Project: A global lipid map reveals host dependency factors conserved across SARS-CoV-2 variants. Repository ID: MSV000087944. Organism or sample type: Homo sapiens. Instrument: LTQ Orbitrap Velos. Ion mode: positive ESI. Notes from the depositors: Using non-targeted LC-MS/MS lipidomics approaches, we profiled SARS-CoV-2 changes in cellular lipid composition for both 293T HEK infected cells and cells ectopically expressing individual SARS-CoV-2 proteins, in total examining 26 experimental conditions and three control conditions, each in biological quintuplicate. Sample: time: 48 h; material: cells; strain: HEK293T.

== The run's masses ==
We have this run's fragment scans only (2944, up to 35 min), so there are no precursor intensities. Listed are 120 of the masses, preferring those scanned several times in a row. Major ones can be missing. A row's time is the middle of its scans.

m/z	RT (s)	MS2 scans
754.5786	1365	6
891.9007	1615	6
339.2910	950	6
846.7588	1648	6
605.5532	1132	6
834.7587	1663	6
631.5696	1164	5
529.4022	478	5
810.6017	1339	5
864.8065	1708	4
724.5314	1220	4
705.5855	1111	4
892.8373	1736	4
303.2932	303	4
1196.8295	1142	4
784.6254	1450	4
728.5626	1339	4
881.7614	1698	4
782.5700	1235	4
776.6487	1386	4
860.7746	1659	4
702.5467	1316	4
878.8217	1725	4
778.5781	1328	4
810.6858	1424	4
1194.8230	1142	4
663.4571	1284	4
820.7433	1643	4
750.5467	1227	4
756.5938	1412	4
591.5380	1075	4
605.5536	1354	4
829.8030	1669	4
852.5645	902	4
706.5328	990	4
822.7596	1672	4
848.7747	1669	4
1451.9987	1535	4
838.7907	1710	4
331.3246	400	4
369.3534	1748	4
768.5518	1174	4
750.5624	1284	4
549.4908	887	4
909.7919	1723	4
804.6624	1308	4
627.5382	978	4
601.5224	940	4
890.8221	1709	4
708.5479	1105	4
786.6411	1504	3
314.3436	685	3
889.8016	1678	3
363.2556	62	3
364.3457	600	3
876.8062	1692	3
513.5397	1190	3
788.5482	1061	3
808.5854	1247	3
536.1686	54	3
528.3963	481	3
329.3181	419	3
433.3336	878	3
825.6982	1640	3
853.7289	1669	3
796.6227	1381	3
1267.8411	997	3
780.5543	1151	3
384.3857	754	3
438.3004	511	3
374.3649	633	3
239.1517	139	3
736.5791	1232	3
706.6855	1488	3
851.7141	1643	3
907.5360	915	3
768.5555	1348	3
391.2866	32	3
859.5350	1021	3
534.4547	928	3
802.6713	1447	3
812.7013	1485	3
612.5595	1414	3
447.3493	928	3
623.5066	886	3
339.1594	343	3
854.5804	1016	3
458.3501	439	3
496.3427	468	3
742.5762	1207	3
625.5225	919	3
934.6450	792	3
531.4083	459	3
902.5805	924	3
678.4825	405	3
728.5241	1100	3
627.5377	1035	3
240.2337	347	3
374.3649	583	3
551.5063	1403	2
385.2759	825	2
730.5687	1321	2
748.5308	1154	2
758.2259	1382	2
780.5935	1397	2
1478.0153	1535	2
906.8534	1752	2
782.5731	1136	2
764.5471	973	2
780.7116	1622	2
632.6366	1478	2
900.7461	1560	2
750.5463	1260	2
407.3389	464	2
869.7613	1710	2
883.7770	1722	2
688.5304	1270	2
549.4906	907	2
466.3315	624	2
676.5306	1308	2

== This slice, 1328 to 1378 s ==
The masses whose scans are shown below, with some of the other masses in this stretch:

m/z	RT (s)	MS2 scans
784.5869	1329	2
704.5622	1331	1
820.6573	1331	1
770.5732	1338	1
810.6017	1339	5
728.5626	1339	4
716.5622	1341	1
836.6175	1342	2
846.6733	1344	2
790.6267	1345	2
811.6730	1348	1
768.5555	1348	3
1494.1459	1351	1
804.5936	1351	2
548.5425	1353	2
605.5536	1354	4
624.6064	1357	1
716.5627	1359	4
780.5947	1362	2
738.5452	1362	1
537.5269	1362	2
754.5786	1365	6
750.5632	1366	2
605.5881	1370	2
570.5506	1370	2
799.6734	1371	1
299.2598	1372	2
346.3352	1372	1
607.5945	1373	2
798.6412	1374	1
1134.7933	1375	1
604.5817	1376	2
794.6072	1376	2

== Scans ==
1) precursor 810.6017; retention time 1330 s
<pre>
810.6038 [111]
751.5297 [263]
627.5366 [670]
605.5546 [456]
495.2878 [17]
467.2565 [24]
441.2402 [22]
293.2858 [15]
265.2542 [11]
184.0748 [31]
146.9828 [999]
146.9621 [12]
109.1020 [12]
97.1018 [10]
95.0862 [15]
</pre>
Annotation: Ion formula C44H86NNaO8P+; adduct and structure open. A better scan would help confirm this.
Peak formulas, by exact mass: 146.9828: C2H5NaO4P+; 605.5546: C39H73O4+; 751.5297: C41H77NaO8P+ (loss of C3H9N); 810.6038: precursor

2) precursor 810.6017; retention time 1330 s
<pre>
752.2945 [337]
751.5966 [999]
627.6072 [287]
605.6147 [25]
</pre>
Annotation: Ion formula C44H86NNaO8P+; adduct and structure open. A better scan would help confirm this.

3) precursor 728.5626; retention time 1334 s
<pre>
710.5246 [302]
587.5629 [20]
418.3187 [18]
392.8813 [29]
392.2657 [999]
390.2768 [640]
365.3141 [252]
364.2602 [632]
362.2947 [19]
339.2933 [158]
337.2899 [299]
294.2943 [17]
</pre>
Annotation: Best ion formula, uncertain: C41H79NO7P+.

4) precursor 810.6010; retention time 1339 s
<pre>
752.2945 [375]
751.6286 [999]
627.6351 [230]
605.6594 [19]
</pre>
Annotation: Best ion formula, uncertain: C44H86NNaO8P+. A better scan would help confirm this.

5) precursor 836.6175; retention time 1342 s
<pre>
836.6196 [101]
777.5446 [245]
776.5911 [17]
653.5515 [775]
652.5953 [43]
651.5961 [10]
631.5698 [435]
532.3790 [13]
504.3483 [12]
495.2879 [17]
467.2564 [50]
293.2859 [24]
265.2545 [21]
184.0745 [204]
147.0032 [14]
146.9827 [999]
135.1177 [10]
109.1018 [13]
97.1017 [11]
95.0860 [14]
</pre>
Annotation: Likely formula C46H88NO8P ([M+Na]+, ion C46H88NNaO8P+). Likely class: Glycerophospholipids. A better scan would help confirm this.
Peak formulas, by exact mass: 146.9827: C2H5NaO4P+; 467.2564: C23H41NaO6P+; 631.5698: C41H75O4+; 777.5446: C43H79NaO8P+ (loss of C3H9N); 836.6196: precursor

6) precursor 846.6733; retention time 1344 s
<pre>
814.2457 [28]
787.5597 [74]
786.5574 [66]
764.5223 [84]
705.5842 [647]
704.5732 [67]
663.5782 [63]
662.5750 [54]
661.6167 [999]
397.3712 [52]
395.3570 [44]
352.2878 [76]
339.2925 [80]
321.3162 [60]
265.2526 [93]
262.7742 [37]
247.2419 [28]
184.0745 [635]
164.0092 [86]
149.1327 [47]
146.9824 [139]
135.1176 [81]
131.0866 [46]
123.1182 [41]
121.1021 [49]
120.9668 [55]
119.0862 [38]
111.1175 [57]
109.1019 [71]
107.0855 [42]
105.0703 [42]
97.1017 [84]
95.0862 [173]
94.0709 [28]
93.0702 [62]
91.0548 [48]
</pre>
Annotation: By mass alone: 135.1176 C10H15+, 111.1175 C8H15+, 109.1019 C8H13+, 97.1017 C7H13+, 95.0862 C7H11+, 93.0702 C7H9+. No formula scored well. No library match.

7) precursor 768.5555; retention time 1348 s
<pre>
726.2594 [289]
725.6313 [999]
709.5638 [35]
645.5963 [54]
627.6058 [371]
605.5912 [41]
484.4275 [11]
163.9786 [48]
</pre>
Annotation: Ion formula C41H80NNaO8P+; adduct and structure open. A better scan would help confirm this. Some main peaks are unassigned, so the spectrum may be mixed.

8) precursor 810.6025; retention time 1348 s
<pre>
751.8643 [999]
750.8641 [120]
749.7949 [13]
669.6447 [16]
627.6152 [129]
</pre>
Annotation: Best ion formula, uncertain: C44H86NNaO8P+. A better scan would help confirm this. Some main peaks are unassigned, so the spectrum may be mixed.

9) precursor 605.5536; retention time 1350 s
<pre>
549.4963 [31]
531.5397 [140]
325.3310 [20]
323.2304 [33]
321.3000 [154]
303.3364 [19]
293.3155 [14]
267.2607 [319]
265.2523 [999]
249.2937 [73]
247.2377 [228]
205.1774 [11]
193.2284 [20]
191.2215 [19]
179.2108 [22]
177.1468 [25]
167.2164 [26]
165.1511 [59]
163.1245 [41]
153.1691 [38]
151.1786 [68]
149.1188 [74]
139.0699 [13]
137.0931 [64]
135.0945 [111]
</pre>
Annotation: Best ion formula, uncertain: C39H73O4+.

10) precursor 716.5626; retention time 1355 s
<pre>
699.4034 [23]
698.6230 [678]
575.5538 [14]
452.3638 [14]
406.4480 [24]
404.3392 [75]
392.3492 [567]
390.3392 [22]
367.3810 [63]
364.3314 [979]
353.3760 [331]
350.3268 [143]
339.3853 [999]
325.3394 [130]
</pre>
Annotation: Best ion formula, uncertain: C40H79NO7P+. A better scan would help confirm this.

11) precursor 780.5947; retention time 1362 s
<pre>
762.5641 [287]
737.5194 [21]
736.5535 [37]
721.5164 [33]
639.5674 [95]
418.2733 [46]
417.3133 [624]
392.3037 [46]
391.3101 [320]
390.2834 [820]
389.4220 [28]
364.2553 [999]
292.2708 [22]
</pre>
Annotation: Likely formula C45H82NO7P ([M+H]+, ion C45H83NO7P+).

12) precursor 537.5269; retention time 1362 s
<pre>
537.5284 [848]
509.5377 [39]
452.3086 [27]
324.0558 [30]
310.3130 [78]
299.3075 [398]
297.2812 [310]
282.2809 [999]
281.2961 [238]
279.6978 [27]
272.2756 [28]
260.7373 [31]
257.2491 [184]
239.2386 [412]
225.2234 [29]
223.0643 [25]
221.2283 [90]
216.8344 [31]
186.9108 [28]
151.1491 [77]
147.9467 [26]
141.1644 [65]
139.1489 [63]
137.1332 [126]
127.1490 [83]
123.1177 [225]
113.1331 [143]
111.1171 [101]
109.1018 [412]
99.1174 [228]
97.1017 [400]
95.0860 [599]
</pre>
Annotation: By mass alone: 151.1491 C11H19+, 141.1644 C10H21+, 139.1489 C10H19+, 137.1332 C10H17+, 127.1490 C9H19+, 123.1177 C9H15+, 113.1331 C8H17+, 111.1171 C8H15+, 109.1018 C8H13+, 99.1174 C7H15+, 97.1017 C7H13+, 95.0860 C7H11+. No formula scored well. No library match.

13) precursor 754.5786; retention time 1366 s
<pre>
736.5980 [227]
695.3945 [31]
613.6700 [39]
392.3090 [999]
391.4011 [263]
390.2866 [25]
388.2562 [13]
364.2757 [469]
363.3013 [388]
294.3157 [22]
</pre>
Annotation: Best ion formula, uncertain: C43H81NO7P+. A better scan would help confirm this.

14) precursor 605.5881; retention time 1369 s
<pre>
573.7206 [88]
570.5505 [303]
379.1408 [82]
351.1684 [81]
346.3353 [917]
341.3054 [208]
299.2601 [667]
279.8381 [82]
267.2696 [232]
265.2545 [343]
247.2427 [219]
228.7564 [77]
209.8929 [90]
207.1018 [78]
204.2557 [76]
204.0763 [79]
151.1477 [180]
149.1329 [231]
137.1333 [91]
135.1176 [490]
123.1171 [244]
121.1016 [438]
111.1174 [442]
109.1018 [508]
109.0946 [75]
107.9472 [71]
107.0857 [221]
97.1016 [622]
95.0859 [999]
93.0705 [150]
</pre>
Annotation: Likely inorganic or metal-containing ion. A better scan would help confirm this.

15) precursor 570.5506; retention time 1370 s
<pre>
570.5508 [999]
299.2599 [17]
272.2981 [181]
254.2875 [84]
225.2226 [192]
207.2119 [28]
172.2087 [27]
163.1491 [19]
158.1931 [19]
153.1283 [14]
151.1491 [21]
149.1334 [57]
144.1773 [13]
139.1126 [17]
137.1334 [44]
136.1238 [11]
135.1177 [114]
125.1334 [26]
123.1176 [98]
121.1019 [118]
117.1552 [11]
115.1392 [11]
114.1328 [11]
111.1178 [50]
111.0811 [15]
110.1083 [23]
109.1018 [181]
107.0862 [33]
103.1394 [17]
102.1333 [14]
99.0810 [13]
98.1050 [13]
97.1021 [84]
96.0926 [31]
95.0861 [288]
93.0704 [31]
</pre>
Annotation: By mass alone: 163.1491 C12H19+, 151.1491 C11H19+, 149.1334 C11H17+, 139.1126 C9H15O+, 137.1334 C10H17+, 135.1177 C10H15+, 125.1334 C9H17+, 123.1176 C9H15+, 121.1019 C9H13+, 111.1178 C8H15+, 111.0811 C7H11O+, 109.1018 C8H13+, 107.0862 C8H11+, 97.1021 C7H13+, 95.0861 C7H11+, 93.0704 C7H9+. No formula scored well. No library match.

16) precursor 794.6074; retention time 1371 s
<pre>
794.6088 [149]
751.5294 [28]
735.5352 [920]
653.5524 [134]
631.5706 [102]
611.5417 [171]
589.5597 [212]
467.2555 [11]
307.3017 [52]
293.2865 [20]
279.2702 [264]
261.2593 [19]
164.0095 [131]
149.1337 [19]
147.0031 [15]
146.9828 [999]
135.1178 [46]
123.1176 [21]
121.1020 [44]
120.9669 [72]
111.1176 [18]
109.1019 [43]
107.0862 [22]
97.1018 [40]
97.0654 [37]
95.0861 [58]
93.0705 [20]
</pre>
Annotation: Tentatively the lipid PC O-36:2 (C44H86NO7P, [M+Na]+).
Peak formulas, by exact mass: 95.0861: C7H11+; 109.1019: C8H13+; 121.1020: C9H13+; 135.1178: C10H15+; 146.9828: C2H5NaO4P+; 164.0095: C2H8NNaO4P+; 279.2702: C19H35O+; 307.3017: C21H39O+; 589.5597: C39H73O3+; 631.5706: C41H75O4+; 735.5352: C41H77NaO7P+ (loss of C3H9N); 794.6088: precursor

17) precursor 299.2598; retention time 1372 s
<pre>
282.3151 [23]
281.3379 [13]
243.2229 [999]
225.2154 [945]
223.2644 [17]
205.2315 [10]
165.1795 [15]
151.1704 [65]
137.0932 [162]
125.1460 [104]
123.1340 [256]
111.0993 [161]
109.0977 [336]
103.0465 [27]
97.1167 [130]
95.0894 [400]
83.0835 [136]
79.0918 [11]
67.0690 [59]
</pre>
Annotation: Best ion formula, uncertain: C18H35O3+. A better scan would help confirm this. Some main peaks are unassigned, so the spectrum may be mixed.

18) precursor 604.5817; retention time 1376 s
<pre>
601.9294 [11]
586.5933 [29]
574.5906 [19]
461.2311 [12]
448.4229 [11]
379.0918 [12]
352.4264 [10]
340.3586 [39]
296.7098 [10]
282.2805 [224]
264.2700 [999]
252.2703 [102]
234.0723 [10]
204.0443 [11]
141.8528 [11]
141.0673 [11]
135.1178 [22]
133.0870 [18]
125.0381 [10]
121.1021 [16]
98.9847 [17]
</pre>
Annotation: Tentative formulas, best first: C41H75NNa+, score 0.34. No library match.

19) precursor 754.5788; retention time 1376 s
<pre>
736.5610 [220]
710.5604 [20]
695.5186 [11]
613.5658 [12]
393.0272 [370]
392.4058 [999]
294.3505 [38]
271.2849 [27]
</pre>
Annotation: Ion formula C43H81NO7P+; adduct and structure open. A better scan would help confirm this. Some main peaks are unassigned, so the spectrum may be mixed.

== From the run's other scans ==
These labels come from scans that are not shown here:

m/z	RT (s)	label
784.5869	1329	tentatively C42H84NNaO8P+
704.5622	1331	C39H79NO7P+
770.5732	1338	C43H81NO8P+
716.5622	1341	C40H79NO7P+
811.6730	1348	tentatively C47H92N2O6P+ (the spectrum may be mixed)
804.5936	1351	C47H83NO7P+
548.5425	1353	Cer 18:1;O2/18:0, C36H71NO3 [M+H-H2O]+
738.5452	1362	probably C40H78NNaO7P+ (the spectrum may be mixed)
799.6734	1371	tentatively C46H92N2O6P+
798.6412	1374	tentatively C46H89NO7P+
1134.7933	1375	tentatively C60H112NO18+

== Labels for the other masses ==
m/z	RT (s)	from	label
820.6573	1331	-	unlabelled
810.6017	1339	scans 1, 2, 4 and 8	probably C44H86NNaO8P+
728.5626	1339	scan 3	tentatively C41H79NO7P+
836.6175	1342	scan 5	probably C46H88NO8P [M+Na]+
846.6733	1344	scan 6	unlabelled
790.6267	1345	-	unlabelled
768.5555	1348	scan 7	probably C41H80NNaO8P+ (the spectrum may be mixed)
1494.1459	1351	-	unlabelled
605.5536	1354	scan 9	tentatively C39H73O4+
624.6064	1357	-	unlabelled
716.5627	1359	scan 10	tentatively C40H79NO7P+
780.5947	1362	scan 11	probably C45H82NO7P [M+H]+
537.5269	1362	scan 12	unlabelled
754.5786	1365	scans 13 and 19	tentatively C43H81NO7P+
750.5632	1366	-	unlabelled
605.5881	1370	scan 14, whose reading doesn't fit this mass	unlabelled
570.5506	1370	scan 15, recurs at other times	unlabelled (perhaps background, or a peak's tail)
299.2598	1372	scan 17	tentatively C18H35O3+ (the spectrum may be mixed)
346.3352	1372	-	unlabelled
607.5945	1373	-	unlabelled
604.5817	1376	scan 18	unlabelled
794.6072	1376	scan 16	tentatively PC O-36:2, C44H86NO7P [M+Na]+